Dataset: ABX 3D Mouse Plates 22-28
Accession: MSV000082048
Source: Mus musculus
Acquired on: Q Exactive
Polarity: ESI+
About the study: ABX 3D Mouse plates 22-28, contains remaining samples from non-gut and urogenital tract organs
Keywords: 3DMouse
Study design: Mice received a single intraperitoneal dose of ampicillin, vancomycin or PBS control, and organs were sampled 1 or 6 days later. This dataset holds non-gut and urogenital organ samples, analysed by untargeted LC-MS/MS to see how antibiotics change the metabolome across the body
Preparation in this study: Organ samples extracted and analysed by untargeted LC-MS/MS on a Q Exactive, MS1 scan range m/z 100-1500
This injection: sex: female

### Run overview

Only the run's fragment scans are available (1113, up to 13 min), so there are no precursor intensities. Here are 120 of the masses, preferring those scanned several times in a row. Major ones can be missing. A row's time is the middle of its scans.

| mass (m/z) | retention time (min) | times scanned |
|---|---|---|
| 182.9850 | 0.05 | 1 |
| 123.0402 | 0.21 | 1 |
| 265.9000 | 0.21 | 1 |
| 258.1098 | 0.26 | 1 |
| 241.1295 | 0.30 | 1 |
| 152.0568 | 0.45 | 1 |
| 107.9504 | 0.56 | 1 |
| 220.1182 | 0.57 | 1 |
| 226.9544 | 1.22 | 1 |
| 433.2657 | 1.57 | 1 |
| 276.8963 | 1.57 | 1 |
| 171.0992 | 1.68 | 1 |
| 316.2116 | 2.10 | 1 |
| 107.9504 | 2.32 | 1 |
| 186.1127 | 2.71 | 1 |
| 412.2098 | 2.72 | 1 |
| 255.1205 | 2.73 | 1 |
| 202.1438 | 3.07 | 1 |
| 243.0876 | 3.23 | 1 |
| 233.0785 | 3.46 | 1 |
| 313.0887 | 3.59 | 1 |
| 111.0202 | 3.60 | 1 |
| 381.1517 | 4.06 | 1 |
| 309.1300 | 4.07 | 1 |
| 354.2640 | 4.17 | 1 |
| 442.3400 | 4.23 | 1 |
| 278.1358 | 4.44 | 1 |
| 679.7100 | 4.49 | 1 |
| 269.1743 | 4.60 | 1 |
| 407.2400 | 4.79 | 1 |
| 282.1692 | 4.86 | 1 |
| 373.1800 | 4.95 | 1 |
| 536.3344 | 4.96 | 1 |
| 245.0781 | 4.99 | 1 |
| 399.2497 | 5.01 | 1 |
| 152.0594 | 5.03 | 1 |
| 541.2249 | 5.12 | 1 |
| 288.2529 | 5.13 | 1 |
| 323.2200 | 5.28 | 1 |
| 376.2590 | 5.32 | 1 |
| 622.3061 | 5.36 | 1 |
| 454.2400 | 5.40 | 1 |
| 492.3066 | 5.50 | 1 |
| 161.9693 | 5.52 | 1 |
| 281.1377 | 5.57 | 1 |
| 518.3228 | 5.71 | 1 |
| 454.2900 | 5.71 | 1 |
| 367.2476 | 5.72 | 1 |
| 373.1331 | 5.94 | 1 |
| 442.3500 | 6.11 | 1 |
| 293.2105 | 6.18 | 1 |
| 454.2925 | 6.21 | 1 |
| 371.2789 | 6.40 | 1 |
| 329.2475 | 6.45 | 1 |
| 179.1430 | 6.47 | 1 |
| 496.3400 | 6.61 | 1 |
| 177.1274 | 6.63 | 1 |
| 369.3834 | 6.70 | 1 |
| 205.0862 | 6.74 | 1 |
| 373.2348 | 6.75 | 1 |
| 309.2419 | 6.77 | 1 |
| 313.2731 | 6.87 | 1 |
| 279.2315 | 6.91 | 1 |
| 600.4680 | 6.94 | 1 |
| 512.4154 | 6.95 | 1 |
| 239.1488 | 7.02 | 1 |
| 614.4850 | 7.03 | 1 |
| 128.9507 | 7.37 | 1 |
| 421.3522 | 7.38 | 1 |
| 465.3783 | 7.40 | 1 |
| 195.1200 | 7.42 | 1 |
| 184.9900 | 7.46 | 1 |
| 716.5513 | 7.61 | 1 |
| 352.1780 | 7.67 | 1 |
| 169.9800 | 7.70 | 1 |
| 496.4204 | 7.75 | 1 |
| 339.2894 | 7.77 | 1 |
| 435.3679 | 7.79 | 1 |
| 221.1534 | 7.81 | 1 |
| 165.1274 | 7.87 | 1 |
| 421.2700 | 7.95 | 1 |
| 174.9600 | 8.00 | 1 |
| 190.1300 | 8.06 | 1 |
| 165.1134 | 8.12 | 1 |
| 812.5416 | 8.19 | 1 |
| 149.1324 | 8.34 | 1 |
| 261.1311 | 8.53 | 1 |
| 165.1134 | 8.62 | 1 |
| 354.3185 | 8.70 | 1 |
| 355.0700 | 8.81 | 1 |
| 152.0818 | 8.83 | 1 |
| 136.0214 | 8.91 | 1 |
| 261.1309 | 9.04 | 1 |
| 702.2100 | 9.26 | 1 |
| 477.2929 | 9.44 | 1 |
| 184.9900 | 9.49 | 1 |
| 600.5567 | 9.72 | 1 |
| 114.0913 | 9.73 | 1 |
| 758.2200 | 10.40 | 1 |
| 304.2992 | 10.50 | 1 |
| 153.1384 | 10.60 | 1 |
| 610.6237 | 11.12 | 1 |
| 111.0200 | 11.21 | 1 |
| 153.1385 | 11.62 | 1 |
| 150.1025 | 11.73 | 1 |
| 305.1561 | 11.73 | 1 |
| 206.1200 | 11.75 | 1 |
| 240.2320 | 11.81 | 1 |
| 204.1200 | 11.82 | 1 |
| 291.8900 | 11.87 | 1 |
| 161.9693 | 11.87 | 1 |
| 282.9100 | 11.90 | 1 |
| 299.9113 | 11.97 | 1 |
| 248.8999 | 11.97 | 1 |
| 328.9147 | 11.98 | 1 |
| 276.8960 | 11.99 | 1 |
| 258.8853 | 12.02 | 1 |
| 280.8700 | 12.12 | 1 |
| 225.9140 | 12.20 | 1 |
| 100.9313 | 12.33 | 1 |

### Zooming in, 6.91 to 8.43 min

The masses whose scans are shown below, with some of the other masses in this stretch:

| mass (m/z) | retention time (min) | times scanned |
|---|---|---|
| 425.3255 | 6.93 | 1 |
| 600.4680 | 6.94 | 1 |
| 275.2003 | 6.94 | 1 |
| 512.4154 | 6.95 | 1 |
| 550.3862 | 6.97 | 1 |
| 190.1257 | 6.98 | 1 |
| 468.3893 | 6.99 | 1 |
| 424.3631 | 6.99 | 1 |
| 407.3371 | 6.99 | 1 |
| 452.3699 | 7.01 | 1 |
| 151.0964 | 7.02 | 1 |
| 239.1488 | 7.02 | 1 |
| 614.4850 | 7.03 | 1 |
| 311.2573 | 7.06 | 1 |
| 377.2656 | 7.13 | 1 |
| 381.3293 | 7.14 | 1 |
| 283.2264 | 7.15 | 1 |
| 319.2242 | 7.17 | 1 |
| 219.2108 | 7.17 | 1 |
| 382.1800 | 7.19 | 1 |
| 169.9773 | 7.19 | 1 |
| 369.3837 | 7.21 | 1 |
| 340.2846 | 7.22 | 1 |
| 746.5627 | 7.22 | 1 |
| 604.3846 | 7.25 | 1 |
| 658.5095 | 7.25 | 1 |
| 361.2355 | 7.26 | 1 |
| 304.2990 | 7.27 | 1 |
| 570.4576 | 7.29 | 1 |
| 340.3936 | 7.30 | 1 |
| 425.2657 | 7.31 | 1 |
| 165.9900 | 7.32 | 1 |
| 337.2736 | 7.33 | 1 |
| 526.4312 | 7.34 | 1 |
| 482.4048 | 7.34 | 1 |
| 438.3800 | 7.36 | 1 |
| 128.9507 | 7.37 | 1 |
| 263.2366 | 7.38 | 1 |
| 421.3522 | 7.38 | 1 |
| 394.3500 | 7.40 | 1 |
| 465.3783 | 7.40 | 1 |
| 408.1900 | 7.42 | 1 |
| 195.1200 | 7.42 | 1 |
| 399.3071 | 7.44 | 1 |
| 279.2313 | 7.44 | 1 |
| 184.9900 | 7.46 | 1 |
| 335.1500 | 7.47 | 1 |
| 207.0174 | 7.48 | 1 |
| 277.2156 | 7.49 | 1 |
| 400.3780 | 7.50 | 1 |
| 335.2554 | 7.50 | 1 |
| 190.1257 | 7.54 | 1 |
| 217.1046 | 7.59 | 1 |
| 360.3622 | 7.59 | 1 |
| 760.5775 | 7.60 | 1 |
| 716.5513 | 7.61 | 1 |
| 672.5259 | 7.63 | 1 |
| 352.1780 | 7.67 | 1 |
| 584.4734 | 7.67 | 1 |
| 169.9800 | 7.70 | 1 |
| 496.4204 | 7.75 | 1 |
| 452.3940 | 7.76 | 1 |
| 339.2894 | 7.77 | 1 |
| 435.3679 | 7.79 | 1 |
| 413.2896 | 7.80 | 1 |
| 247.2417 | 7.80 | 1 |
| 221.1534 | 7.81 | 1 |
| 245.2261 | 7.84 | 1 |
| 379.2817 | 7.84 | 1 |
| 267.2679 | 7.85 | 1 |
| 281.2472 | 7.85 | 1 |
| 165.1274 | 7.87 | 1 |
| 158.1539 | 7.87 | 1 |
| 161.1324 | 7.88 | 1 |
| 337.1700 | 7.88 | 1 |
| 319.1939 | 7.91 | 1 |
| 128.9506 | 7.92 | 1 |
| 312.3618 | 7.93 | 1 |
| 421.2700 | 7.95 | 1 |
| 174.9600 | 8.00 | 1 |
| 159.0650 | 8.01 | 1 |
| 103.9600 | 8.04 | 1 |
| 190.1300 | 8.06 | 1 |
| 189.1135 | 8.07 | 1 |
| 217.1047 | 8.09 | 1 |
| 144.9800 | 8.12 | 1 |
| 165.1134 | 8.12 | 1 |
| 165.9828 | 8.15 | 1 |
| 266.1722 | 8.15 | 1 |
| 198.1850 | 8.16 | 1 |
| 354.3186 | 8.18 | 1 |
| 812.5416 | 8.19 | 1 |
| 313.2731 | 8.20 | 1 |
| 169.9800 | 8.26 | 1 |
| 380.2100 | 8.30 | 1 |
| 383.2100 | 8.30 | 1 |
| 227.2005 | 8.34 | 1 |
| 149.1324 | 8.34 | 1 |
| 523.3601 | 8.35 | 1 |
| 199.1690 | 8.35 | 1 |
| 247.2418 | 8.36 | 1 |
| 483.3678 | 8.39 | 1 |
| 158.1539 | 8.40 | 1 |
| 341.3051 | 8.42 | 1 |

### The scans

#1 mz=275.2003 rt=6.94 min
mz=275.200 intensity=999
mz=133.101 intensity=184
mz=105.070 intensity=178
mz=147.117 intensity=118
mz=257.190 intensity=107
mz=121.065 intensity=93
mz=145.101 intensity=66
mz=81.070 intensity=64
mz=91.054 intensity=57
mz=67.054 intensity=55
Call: The ion is C18H27O2+. Confidence 1.00. Class: Fatty Acyls.
Assigned peaks:
- 275.200: C18H27O2+ precursor
- 257.190: C18H25O+ loss of H2O
- 147.117: C11H15+
- 145.101: C11H13+
- 133.101: C10H13+
- 121.065: C8H9O+
- 105.070: C8H9+
- 91.054: C7H7+
- 81.070: C6H9+
- 67.054: C5H7+

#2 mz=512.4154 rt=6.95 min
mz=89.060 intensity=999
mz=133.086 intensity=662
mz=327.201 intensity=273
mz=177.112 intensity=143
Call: C26H58NO8+; most likely C26H54O8 as [M+NH4]+. No structure assigned. Confidence 0.96. Class: Organooxygen compounds.
Assigned peaks:
- 327.201: C14H31O8+
- 177.112: C8H17O4+
- 133.086: C6H13O3+
- 89.060: C4H9O2+

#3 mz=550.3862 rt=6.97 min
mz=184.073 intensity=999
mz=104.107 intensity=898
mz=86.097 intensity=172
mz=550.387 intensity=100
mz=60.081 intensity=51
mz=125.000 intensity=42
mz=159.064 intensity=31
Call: LPC 20:1, C28H56NO7P, [M+H]+; lysophosphatidylcholine by its class-specific fragments. Double-bond position and branching are not determined.
Assigned peaks:
- 550.387: C28H57NO7P+ precursor
- 184.073: C5H15NO4P+
- 125.000: C2H6O4P+
- 104.107: C5H14NO+
- 86.097: C5H12N+
- 60.081: C3H10N+

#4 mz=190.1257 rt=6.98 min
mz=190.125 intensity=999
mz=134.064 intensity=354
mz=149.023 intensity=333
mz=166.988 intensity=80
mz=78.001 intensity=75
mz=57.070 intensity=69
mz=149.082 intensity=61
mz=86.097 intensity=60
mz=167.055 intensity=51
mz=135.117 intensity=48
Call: Tentative composition C9H20NOS+. The call may need more than this one scan.

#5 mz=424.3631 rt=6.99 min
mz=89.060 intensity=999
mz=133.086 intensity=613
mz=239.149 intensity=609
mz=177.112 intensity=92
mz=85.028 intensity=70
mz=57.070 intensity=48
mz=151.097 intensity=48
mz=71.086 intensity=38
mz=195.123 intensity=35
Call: Likely Laureth-5, CCCCCCCCCCCCOCCOCCOCCOCCOCCO or a close isomer (C22H46O6, [M+NH4]+). Confidence 0.78. Class: Organooxygen compounds.
Assigned peaks:
- 239.149: C10H23O6+
- 151.097: C6H15O4+
- 85.028: C4H5O2+
- 57.070: C4H9+
Possible structures for C22H46O6 [M+NH4]+ (probability):
- Laureth-5, CCCCCCCCCCCCOCCOCCOCCOCCOCCO (49%)
- CCCCCCCCCCC(C)OCCOCCOCCOCCOCCO (17%)
- CCCCCCCCCC(CC)OCCOCCOCCOCCOCCO (9%)
- CCCCCCCC(CCCC)OCCOCCOCCOCCOCCO (4%)
- other (21%)

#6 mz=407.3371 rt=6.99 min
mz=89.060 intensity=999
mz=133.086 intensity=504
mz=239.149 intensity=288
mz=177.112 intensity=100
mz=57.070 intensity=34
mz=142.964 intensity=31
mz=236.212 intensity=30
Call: Elutes with scan 5, and the two masses fit one molecule, C22H46O6, as [M+NH4]+ there and [M+H]+ here. Tentative: Laureth-5 (C22H46O6, [M+H]+), CCCCCCCCCCCCOCCOCCOCCOCCOCCO, or a close isomer. Chain isomers are possible. Belongs to Organic oxygen compounds > Organooxygen compounds.
Assigned peaks:
- 239.149: C10H23O6+
- 57.070: C4H9+

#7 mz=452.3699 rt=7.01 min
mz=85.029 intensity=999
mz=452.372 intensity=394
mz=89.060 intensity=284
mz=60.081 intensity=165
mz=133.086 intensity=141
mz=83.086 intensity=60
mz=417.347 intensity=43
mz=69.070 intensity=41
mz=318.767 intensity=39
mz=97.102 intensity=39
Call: The ion is C27H50NO4+. Confidence 1.00. Class: Fatty Acyls.
Assigned peaks:
- 452.372: C27H50NO4+ precursor
- 85.029: C4H5O2+
- 83.086: C6H11+
- 69.070: C5H9+
- 60.081: C3H10N+

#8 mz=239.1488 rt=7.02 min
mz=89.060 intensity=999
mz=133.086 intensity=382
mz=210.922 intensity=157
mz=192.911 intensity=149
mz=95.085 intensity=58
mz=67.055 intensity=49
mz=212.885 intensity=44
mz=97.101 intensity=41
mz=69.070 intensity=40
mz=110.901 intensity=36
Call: The ion is C10H23O6+. Confidence 1.00. Class: Organooxygen compounds. Possibly formed in the source.
Assigned peaks:
- 133.086: C6H13O3+
- 97.101: C7H13+
- 95.085: C7H11+
- 89.060: C4H9O2+
- 67.055: C5H7+

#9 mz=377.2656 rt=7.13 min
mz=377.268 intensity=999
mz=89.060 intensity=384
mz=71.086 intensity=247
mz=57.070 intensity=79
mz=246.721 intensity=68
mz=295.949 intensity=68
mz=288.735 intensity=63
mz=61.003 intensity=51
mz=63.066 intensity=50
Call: A weak lead: MG 18:2, C21H38O4, [M+Na]+. Confidence 0.55.
Assigned peaks:
- 377.268: C21H38NaO4+ precursor
- 71.086: C5H11+
- 57.070: C4H9+

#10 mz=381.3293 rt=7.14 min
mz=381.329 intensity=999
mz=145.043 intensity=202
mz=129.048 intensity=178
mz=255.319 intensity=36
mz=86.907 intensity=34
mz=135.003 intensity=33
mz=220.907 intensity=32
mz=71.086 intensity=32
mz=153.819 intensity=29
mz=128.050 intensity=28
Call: Fragments with one fitting formula: 128.050 C9H6N+, 71.086 C5H11+.

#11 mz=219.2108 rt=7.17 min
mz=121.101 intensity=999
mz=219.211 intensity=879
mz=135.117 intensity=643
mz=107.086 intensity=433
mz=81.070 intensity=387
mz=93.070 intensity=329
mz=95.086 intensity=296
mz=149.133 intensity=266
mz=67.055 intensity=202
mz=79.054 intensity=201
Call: The ion is C16H27+. Confidence 1.00.
Assigned peaks:
- 219.211: C16H27+ precursor
- 149.133: C11H17+ loss of C5H10
- 135.117: C10H15+ loss of C6H12
- 121.101: C9H13+ loss of C7H14
- 107.086: C8H11+
- 95.086: C7H11+
- 93.070: C7H9+
- 81.070: C6H9+
- 79.054: C6H7+
- 67.055: C5H7+

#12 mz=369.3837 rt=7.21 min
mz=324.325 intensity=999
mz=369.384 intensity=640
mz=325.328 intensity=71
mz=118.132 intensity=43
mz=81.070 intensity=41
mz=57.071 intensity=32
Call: [M+H]+ of C23H48N2O; a weak lead is Stearamidopropyl dimethylamine, CCCCCCCCCCCCCCCCCC(=O)NCCCN(C)C or something close to it. Confidence 0.60.
Assigned peaks:
- 369.384: C23H49N2O+ precursor
- 324.325: C21H42NO+ loss of C2H7N
- 81.070: C6H9+

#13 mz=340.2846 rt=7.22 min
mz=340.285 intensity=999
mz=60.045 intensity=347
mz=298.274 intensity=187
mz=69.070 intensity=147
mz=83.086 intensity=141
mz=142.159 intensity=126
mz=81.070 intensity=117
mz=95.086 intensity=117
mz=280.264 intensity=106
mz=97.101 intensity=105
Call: C20H38NO3+; most likely C20H37NO3 as [M+H]+. No structure assigned. Confidence 0.80. Class: Fatty Acyls.
Assigned peaks:
- 340.285: C20H38NO3+ precursor
- 298.274: C18H36NO2+ loss of C2H2O
- 280.264: C18H34NO+ loss of C2H4O2
- 142.159: C9H20N+
- 97.101: C7H13+
- 95.086: C7H11+
- 83.086: C6H11+
- 81.070: C6H9+
- 69.070: C5H9+
- 60.045: C2H6NO+

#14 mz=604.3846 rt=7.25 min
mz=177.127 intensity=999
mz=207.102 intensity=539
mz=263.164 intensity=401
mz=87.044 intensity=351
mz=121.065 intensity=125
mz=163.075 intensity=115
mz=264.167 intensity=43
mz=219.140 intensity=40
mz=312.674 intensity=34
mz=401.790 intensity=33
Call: Likely Cc1cc(CCC(=O)OCCOCCOCCOC(=O)CCc2cc(C)c(O)c(C(C)(C)C)c2)cc(C(C)(C)C)c1O (C34H50O8, [M+NH4]+). Confidence 0.85. Class: Benzene and substituted derivatives.
Assigned peaks:
- 263.164: C16H23O3+
- 207.102: C12H15O3+
- 177.127: C12H17O+
- 163.075: C10H11O2+
- 121.065: C8H9O+
- 87.044: C4H7O2+
Possible structures for C34H50O8 [M+NH4]+ (probability):
- Cc1cc(CCC(=O)OCCOCCOCCOC(=O)CCc2cc(C)c(O)c(C(C)(C)C)c2)cc(C(C)(C)C)c1O (85%)
- other (15%)

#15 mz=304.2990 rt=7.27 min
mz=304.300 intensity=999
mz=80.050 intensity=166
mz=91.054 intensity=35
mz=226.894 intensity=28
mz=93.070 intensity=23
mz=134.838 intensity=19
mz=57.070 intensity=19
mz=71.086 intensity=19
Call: [M]+ of C21H38N: Cetylpyridinium, CCCCCCCCCCCCCCCC[n+]1ccccc1, or an isomer much like it. Confidence 0.94. Class: Pyridines and derivatives.
Assigned peaks:
- 304.300: C21H38N+ precursor
- 93.070: C7H9+
- 91.054: C7H7+
- 80.050: C5H6N+
- 71.086: C5H11+
- 57.070: C4H9+

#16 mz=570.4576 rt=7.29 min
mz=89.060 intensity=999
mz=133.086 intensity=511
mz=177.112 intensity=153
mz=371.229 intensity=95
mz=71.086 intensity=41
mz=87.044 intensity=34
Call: C29H64NO9+; most likely C29H60O9 as [M+NH4]+. No structure assigned. Confidence 0.95. Class: Organooxygen compounds.
Assigned peaks:
- 371.229: C16H35O9+
- 177.112: C8H17O4+
- 133.086: C6H13O3+
- 89.060: C4H9O2+
- 71.086: C5H11+
Possible structures for C29H60O9 [M+NH4]+ (probability):
- CCCCCCCCCCCC(C)OCCOCCOCCOCCOCCOCCOCCOCCO (26%)
- CCCCCCCCCCCCCOCCOCCOCCOCCOCCOCCOCCOCCO (14%)
- CCCCCCCCCCC(CC)OCCOCCOCCOCCOCCOCCOCCOCCO (in silico) (4%)
- CCCCCCC(CCCCCC)OCCOCCOCCOCCOCCOCCOCCOCCO (in silico) (3%)
- other (53%)

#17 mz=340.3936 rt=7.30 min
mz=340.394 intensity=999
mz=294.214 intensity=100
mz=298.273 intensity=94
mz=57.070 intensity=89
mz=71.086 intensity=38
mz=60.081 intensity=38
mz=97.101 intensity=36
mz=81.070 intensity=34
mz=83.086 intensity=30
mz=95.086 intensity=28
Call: Fragments with one fitting formula: 97.101 C7H13+, 95.086 C7H11+, 83.086 C6H11+, 81.070 C6H9+, 71.086 C5H11+, 60.081 C3H10N+, 57.070 C4H9+.

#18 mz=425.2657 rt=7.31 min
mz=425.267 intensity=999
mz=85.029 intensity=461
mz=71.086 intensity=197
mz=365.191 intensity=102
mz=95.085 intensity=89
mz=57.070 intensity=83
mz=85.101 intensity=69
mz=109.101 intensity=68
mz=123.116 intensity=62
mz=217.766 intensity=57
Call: The ion is C25H38NaO4+. This ion alone may not settle the call. Confidence 0.95.
Assigned peaks:
- 425.267: C25H38NaO4+ precursor
- 123.116: C9H15+
- 109.101: C8H13+
- 95.085: C7H11+
- 85.101: C6H13+
- 85.029: C4H5O2+
- 71.086: C5H11+
- 57.070: C4H9+

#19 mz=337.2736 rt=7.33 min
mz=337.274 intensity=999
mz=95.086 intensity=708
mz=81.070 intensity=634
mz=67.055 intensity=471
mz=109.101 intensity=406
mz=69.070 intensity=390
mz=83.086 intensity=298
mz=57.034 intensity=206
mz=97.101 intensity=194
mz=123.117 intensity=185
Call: The ion is C21H37O3+. Confidence 1.00.
Assigned peaks:
- 337.274: C21H37O3+ precursor
- 123.117: C9H15+
- 109.101: C8H13+
- 97.101: C7H13+
- 95.086: C7H11+
- 83.086: C6H11+
- 81.070: C6H9+
- 69.070: C5H9+
- 67.055: C5H7+
- 57.034: C3H5O+

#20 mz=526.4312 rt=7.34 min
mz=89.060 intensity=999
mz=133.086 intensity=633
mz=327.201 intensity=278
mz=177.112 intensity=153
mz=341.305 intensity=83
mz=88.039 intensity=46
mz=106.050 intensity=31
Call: C27H60NO8+; most likely C27H56O8 as [M+NH4]+. No structure assigned. Confidence 0.98. Class: Organooxygen compounds.
Assigned peaks:
- 327.201: C14H31O8+
Possible structures for C27H56O8 [M+NH4]+ (probability):
- CCCCCCCCCCCCCOCCOCCOCCOCCOCCOCCOCCO (19%)
- CCCCCCCCCCCC(C)OCCOCCOCCOCCOCCOCCOCCO (in silico) (10%)
- other (71%)

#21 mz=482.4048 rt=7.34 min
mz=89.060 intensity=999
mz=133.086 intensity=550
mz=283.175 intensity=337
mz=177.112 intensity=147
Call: C25H56NO7+; most likely C25H52O7 as [M+NH4]+. No structure assigned. Confidence 0.93. Class: Organooxygen compounds.
Assigned peaks:
- 283.175: C12H27O7+
Possible structures for C25H52O7 [M+NH4]+ (probability):
- CCCCCCCCCCCCCOCCOCCOCCOCCOCCOCCO (28%)
- CCCCCCCCCCCC(C)OCCOCCOCCOCCOCCOCCO (in silico) (6%)
- other (66%)

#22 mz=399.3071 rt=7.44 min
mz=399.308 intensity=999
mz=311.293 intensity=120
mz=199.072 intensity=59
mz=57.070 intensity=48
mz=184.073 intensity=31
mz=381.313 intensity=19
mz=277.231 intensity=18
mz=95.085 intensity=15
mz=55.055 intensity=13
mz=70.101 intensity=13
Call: C21H44NaO5+; most likely C21H44O5 as [M+Na]+. No structure assigned. Confidence 0.90. Class: Organooxygen compounds. This ion alone may not settle the call.
Assigned peaks:
- 399.308: C21H44NaO5+ precursor
- 311.293: C20H39O2+
- 95.085: C7H11+
- 57.070: C4H9+
- 55.055: C4H7+

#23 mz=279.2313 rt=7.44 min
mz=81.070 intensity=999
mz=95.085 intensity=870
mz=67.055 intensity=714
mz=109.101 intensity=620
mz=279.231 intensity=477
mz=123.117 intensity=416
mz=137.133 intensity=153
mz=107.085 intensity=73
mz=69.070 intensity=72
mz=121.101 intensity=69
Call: The ion is C18H31O2+. Confidence 1.00. Class: Fatty Acyls.
Assigned peaks:
- 279.231: C18H31O2+ precursor
- 137.133: C10H17+
- 123.117: C9H15+
- 121.101: C9H13+
- 109.101: C8H13+
- 107.085: C8H11+
- 95.085: C7H11+
- 81.070: C6H9+
- 69.070: C5H9+
- 67.055: C5H7+

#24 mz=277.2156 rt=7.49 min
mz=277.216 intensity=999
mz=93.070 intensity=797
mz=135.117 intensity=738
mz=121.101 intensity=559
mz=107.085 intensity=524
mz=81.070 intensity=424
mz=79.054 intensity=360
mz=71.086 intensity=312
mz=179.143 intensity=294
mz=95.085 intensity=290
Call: The ion is C18H29O2+. Confidence 1.00.
Assigned peaks:
- 277.216: C18H29O2+ precursor
- 179.143: C12H19O+ loss of C6H10O
- 135.117: C10H15+
- 121.101: C9H13+
- 107.085: C8H11+
- 95.085: C7H11+
- 93.070: C7H9+
- 81.070: C6H9+
- 79.054: C6H7+
- 71.086: C5H11+

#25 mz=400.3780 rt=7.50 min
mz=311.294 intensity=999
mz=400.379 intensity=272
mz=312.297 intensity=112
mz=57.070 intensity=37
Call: Tentative composition C24H50NO3+. This scan alone may not settle the call. Confidence 0.84.
Assigned peaks:
- 400.379: C24H50NO3+ precursor
- 311.294: C20H39O2+ loss of C4H11NO
Possible structures for C24H50NO3 [M]+ (probability):
- 2-hydroxyethyl-dimethyl-(2-octadecanoyloxyethyl)azanium, CCCCCCCCCCCCCCCCCC(=O)OCC[N+](C)(C)CCO (33%)
- other (67%)

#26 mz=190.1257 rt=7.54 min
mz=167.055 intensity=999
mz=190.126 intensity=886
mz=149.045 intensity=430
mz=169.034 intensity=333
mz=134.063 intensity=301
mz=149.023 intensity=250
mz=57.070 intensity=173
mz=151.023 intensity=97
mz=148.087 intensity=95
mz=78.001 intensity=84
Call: Tentative composition C9H20NOS+. The call may need more than this one scan.

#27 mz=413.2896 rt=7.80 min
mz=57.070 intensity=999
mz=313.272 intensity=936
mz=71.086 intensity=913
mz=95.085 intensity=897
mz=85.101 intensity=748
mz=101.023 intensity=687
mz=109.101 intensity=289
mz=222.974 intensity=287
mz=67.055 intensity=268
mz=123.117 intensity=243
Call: Candidate ion formulas, none certain: C23H41O6+, score 0.85. If right, neutral C23H40O6, [M+H]+. Assuming C23H41O6+: fragments: 313.272 C19H37O3+, 123.117 C9H15+, 109.101 C8H13+, 101.023 C4H5O3+, 95.085 C7H11+, 85.101 C6H13+, 71.086 C5H11+, 67.055 C5H7+, 57.070 C4H9+.

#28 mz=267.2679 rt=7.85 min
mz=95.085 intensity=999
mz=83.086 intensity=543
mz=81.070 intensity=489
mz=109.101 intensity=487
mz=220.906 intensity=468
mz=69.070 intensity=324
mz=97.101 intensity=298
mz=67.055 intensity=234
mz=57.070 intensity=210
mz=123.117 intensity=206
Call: A weak lead: FOH 18:2, C18H34O, [M+H]+. Confidence 0.52.
Assigned peaks:
- 123.117: C9H15+
- 109.101: C8H13+
- 97.101: C7H13+
- 95.085: C7H11+
- 83.086: C6H11+
- 81.070: C6H9+
- 69.070: C5H9+
- 67.055: C5H7+
- 57.070: C4H9+

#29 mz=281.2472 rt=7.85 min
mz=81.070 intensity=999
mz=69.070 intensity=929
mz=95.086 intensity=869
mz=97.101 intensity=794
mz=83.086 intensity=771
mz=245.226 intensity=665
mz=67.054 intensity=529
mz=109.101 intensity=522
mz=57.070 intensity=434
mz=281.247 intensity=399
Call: The ion is C18H33O2+. Confidence 1.00. Class: Fatty Acyls.
Assigned peaks:
- 281.247: C18H33O2+ precursor
- 245.226: C18H29+ loss of 2 H2O
- 109.101: C8H13+
- 97.101: C7H13+
- 95.086: C7H11+
- 83.086: C6H11+
- 81.070: C6H9+
- 69.070: C5H9+
- 67.054: C5H7+
- 57.070: C4H9+

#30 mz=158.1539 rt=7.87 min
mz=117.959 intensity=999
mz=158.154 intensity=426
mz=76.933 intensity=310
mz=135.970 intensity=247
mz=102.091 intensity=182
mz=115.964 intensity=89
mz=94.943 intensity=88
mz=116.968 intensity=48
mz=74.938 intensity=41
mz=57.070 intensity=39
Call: Tentative composition C9H20NO+. Much of the strong signal is not assigned to this ion.

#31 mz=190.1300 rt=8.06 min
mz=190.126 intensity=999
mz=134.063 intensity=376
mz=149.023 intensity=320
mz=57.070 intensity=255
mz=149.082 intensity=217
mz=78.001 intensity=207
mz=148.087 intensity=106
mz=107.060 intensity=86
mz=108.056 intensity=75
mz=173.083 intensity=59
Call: Fragments with one fitting formula: 57.070 C4H9+.

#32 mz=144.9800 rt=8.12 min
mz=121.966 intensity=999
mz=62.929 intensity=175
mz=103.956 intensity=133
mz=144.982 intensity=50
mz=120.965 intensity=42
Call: Likely inorganic or metal-containing ion. This scan alone may not settle the call. Confidence 0.78.

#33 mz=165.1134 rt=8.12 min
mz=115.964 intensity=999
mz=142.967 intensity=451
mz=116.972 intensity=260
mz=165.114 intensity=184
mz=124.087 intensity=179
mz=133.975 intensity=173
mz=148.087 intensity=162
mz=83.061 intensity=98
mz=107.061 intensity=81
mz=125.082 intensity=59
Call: Tentative composition C8H13N4+. Much of the strong signal is not assigned to this ion.

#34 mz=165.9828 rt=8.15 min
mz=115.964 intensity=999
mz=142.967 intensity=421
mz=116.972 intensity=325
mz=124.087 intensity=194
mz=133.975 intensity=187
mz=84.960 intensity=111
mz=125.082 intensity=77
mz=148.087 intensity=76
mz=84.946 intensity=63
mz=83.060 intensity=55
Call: Likely inorganic or metal-containing ion. Confidence 0.80.

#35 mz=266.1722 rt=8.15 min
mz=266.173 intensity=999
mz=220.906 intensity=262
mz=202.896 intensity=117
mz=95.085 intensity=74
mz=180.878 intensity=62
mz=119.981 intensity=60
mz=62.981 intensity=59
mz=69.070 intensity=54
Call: Likely inorganic or metal-containing ion. This scan alone may not settle the call. Confidence 0.78.

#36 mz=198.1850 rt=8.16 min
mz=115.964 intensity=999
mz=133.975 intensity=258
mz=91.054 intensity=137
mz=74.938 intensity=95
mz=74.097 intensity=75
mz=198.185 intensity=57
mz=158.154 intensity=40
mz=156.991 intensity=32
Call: The ion is C12H24NO+. This scan alone may not settle the call. Much of the strong signal is not assigned to this ion.

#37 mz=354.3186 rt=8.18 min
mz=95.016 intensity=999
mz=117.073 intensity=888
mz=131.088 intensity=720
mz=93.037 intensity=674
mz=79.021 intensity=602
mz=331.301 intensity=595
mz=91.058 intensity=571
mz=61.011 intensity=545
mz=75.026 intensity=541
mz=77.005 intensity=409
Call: No confident match or formula.

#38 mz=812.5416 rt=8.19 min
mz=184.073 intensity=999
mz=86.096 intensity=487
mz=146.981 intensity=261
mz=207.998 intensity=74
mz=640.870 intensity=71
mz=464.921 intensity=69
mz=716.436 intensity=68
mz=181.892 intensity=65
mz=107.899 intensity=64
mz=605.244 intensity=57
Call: The ion is C44H79NO10P+. Confidence 0.97. Class: Glycerophospholipids.
Assigned peaks:
- 184.073: C5H15NO4P+
- 86.096: C5H12N+

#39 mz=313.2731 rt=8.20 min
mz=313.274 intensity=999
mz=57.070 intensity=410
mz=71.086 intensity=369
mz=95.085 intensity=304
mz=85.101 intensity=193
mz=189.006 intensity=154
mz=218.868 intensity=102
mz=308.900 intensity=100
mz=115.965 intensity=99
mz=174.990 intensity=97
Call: The ion is C19H37O3+. Confidence 0.96.
Assigned peaks:
- 313.274: C19H37O3+ precursor
- 95.085: C7H11+
- 85.101: C6H13+
- 71.086: C5H11+
- 57.070: C4H9+

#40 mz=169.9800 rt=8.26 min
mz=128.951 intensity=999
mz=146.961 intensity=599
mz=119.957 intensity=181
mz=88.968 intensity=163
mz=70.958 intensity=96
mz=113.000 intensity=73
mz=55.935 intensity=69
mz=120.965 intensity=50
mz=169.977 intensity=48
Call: Likely inorganic or metal-containing ion. Confidence 0.80.

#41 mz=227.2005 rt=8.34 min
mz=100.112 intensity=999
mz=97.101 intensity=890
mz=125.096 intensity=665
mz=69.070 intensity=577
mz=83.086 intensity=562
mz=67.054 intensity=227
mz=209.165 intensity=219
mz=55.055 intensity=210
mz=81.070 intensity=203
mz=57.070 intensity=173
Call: The ion is C14H27O2+. Confidence 1.00.
Assigned peaks:
- 125.096: C8H13O+
- 97.101: C7H13+
- 83.086: C6H11+
- 81.070: C6H9+
- 69.070: C5H9+
- 67.054: C5H7+
- 57.070: C4H9+
- 55.055: C4H7+

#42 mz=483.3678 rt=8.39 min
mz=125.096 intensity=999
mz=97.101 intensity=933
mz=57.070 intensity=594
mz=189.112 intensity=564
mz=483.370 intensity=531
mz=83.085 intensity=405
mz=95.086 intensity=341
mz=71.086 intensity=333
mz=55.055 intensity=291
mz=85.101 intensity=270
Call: Tentative composition C28H51O6+. This ion alone may not settle the call. Confidence 0.78.
Assigned peaks:
- 483.370: C28H51O6+ precursor
- 189.112: C9H17O4+
- 125.096: C8H13O+
- 97.101: C7H13+
- 95.086: C7H11+
- 85.101: C6H13+
- 83.085: C6H11+
- 71.086: C5H11+
- 57.070: C4H9+
- 55.055: C4H7+

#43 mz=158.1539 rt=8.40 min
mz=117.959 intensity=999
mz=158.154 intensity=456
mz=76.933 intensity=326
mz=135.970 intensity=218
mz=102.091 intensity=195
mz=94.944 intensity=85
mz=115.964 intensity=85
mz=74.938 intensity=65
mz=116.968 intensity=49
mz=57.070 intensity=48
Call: Tentative composition C9H20NO+. Much of the strong signal is not assigned to this ion.

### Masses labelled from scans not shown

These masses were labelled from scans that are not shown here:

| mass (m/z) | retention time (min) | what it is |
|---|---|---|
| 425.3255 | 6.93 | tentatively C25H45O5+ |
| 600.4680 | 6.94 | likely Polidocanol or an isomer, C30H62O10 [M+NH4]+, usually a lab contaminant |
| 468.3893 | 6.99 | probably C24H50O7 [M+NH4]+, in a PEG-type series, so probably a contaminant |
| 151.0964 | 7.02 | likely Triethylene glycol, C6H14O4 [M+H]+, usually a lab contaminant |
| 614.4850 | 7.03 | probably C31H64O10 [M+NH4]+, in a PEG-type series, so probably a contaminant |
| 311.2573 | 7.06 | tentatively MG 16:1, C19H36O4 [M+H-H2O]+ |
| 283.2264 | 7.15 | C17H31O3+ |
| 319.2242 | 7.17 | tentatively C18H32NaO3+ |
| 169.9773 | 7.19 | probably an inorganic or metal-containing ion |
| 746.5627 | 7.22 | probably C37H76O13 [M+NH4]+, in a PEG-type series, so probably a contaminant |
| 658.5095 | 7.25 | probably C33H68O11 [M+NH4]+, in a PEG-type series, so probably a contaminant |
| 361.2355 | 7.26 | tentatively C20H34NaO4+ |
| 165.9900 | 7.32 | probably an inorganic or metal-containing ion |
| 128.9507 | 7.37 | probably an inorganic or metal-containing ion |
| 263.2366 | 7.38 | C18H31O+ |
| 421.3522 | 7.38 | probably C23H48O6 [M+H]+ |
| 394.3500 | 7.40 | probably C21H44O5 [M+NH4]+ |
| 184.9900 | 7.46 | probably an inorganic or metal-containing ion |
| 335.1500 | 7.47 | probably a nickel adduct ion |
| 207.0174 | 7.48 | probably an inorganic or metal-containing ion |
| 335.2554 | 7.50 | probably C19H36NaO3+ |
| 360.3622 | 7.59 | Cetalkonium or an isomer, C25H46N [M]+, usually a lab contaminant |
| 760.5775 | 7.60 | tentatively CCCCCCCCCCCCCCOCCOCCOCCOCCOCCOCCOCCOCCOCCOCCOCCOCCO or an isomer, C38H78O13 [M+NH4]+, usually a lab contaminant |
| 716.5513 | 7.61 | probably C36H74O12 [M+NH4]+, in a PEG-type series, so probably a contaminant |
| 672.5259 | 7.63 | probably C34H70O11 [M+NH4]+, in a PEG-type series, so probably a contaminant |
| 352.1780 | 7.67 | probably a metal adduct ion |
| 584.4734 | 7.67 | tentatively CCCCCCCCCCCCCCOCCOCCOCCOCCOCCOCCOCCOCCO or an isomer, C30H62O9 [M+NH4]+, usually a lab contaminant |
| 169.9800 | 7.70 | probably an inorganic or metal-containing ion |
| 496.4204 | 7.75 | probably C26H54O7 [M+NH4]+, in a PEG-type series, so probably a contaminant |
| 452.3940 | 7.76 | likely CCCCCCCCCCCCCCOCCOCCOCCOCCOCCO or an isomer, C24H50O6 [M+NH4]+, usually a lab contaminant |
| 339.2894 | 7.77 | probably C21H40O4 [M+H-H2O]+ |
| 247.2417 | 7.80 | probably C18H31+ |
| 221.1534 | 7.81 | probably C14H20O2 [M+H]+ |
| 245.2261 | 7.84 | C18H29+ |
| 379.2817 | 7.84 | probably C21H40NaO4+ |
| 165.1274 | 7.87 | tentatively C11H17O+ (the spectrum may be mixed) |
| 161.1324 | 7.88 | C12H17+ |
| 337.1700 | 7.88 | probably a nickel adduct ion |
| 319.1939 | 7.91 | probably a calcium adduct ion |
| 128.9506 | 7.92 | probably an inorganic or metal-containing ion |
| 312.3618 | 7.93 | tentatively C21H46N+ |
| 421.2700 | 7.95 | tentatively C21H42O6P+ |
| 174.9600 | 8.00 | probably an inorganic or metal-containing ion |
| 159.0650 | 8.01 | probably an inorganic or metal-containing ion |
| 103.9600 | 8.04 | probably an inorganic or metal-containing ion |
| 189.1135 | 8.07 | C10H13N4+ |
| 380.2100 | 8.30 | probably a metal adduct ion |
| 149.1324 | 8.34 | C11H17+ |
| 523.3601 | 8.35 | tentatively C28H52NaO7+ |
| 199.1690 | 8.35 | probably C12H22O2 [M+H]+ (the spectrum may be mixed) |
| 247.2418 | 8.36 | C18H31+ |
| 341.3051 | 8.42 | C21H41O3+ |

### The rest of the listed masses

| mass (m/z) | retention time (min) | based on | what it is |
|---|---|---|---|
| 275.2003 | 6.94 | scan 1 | C18H27O2+ |
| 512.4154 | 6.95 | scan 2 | probably C26H54O8 [M+NH4]+, in a PEG-type series, so probably a contaminant |
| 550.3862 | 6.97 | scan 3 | LPC 20:1, C28H56NO7P [M+H]+ |
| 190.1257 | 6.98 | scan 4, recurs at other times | tentatively C9H20NOS+ (perhaps background, or a peak's tail) |
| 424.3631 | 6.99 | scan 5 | likely Laureth-5 or an isomer, C22H46O6 [M+NH4]+, usually a lab contaminant |
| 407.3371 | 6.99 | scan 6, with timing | probably [M+H]+ of the molecule that gives 424.3631 (likely Laureth-5 or an isomer), usually a lab contaminant |
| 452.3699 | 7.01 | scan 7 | C27H50NO4+ |
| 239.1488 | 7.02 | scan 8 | C10H23O6+ |
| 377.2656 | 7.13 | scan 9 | tentatively MG 18:2, C21H38O4 [M+Na]+ |
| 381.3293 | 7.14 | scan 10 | unknown |
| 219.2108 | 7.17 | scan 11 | C16H27+ |
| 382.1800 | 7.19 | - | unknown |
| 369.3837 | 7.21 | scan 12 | tentatively Stearamidopropyl dimethylamine or an isomer, C23H48N2O [M+H]+, usually a lab contaminant |
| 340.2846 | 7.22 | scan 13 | probably C20H37NO3 [M+H]+ |
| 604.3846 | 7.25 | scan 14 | likely Cc1cc(CCC(=O)OCCOCCOCCOC(=O)CCc2cc(C)c(O)c(C(C)(C)C)c2)cc(C(C)(C)C)c1O, C34H50O8 [M+NH4]+, usually a lab contaminant |
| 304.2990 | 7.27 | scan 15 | Cetylpyridinium or an isomer, C21H38N [M]+, usually a lab contaminant |
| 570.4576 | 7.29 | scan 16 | probably C29H60O9 [M+NH4]+, in a PEG-type series, so probably a contaminant |
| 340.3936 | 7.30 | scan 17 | unknown |
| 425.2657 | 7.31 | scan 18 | probably C25H38NaO4+ |
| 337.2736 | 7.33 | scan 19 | C21H37O3+ |
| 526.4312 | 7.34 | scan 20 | probably C27H56O8 [M+NH4]+, in a PEG-type series, so probably a contaminant |
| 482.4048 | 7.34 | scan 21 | probably C25H52O7 [M+NH4]+, in a PEG-type series, so probably a contaminant |
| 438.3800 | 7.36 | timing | probably [M+NH4]+ of the molecule that gives 421.3522 (C23H48O6) |
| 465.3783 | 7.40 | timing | probably [M+H]+ of the molecule that gives 482.4048 (C25H52O7), in a PEG-type series, so probably a contaminant |
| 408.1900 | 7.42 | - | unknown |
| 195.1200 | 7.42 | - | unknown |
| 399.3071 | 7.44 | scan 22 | probably C21H44O5 [M+Na]+ |
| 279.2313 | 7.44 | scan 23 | C18H31O2+ |
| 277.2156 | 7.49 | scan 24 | C18H29O2+ |
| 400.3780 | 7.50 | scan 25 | tentatively C24H50NO3+ |
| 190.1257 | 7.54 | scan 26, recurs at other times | tentatively C9H20NOS+ (perhaps background, or a peak's tail) |
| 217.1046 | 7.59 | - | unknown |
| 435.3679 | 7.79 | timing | probably [M+H]+ of the molecule that gives 452.3940 (likely CCCCCCCCCCCCCCOCCOCCOCCOCCOCCO or an isomer), usually a lab contaminant |
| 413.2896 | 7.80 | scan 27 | unknown |
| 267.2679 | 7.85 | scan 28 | tentatively FOH 18:2, C18H34O [M+H]+ |
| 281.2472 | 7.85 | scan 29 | C18H33O2+ |
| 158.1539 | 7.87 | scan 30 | tentatively C9H20NO+ (the spectrum may be mixed) |
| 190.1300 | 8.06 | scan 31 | unknown |
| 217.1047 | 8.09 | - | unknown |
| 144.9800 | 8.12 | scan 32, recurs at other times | probably an inorganic or metal-containing ion (perhaps background, or a peak's tail) |
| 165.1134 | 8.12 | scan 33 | tentatively C8H13N4+ (the spectrum may be mixed) |
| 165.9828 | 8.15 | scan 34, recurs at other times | probably an inorganic or metal-containing ion (perhaps background, or a peak's tail) |
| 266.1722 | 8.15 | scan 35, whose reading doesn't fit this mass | unknown |
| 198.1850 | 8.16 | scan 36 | probably C12H24NO+ (the spectrum may be mixed) |
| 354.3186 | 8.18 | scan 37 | unknown |
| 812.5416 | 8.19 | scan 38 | C44H79NO10P+ |
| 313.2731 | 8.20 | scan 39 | C19H37O3+ |
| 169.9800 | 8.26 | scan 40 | probably an inorganic or metal-containing ion |
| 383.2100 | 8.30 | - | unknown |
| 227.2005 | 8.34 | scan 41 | C14H27O2+ |
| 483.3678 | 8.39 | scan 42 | tentatively C28H51O6+ |
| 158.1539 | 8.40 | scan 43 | tentatively C9H20NO+ (the spectrum may be mixed) |

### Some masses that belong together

- At 6.99 min, 2 masses probably come from one molecule, likely Laureth-5 or an isomer (C22H46O6), usually a lab contaminant: 424.3631 [M+NH4]+ and 407.3371 [M+H]+.
- At 7.34 min, 2 masses probably come from one molecule, C25H52O7, in a PEG-type series, so probably a contaminant: 482.4048 [M+NH4]+ and 465.3783 [M+H]+.
- At 7.38 min, 2 masses probably come from one molecule, C23H48O6: 421.3522 [M+H]+ and 438.3800 [M+NH4]+.
- At 7.76 min, 2 masses probably come from one molecule, likely CCCCCCCCCCCCCCOCCOCCOCCOCCOCCO or an isomer (C24H50O6), usually a lab contaminant: 452.3940 [M+NH4]+ and 435.3679 [M+H]+.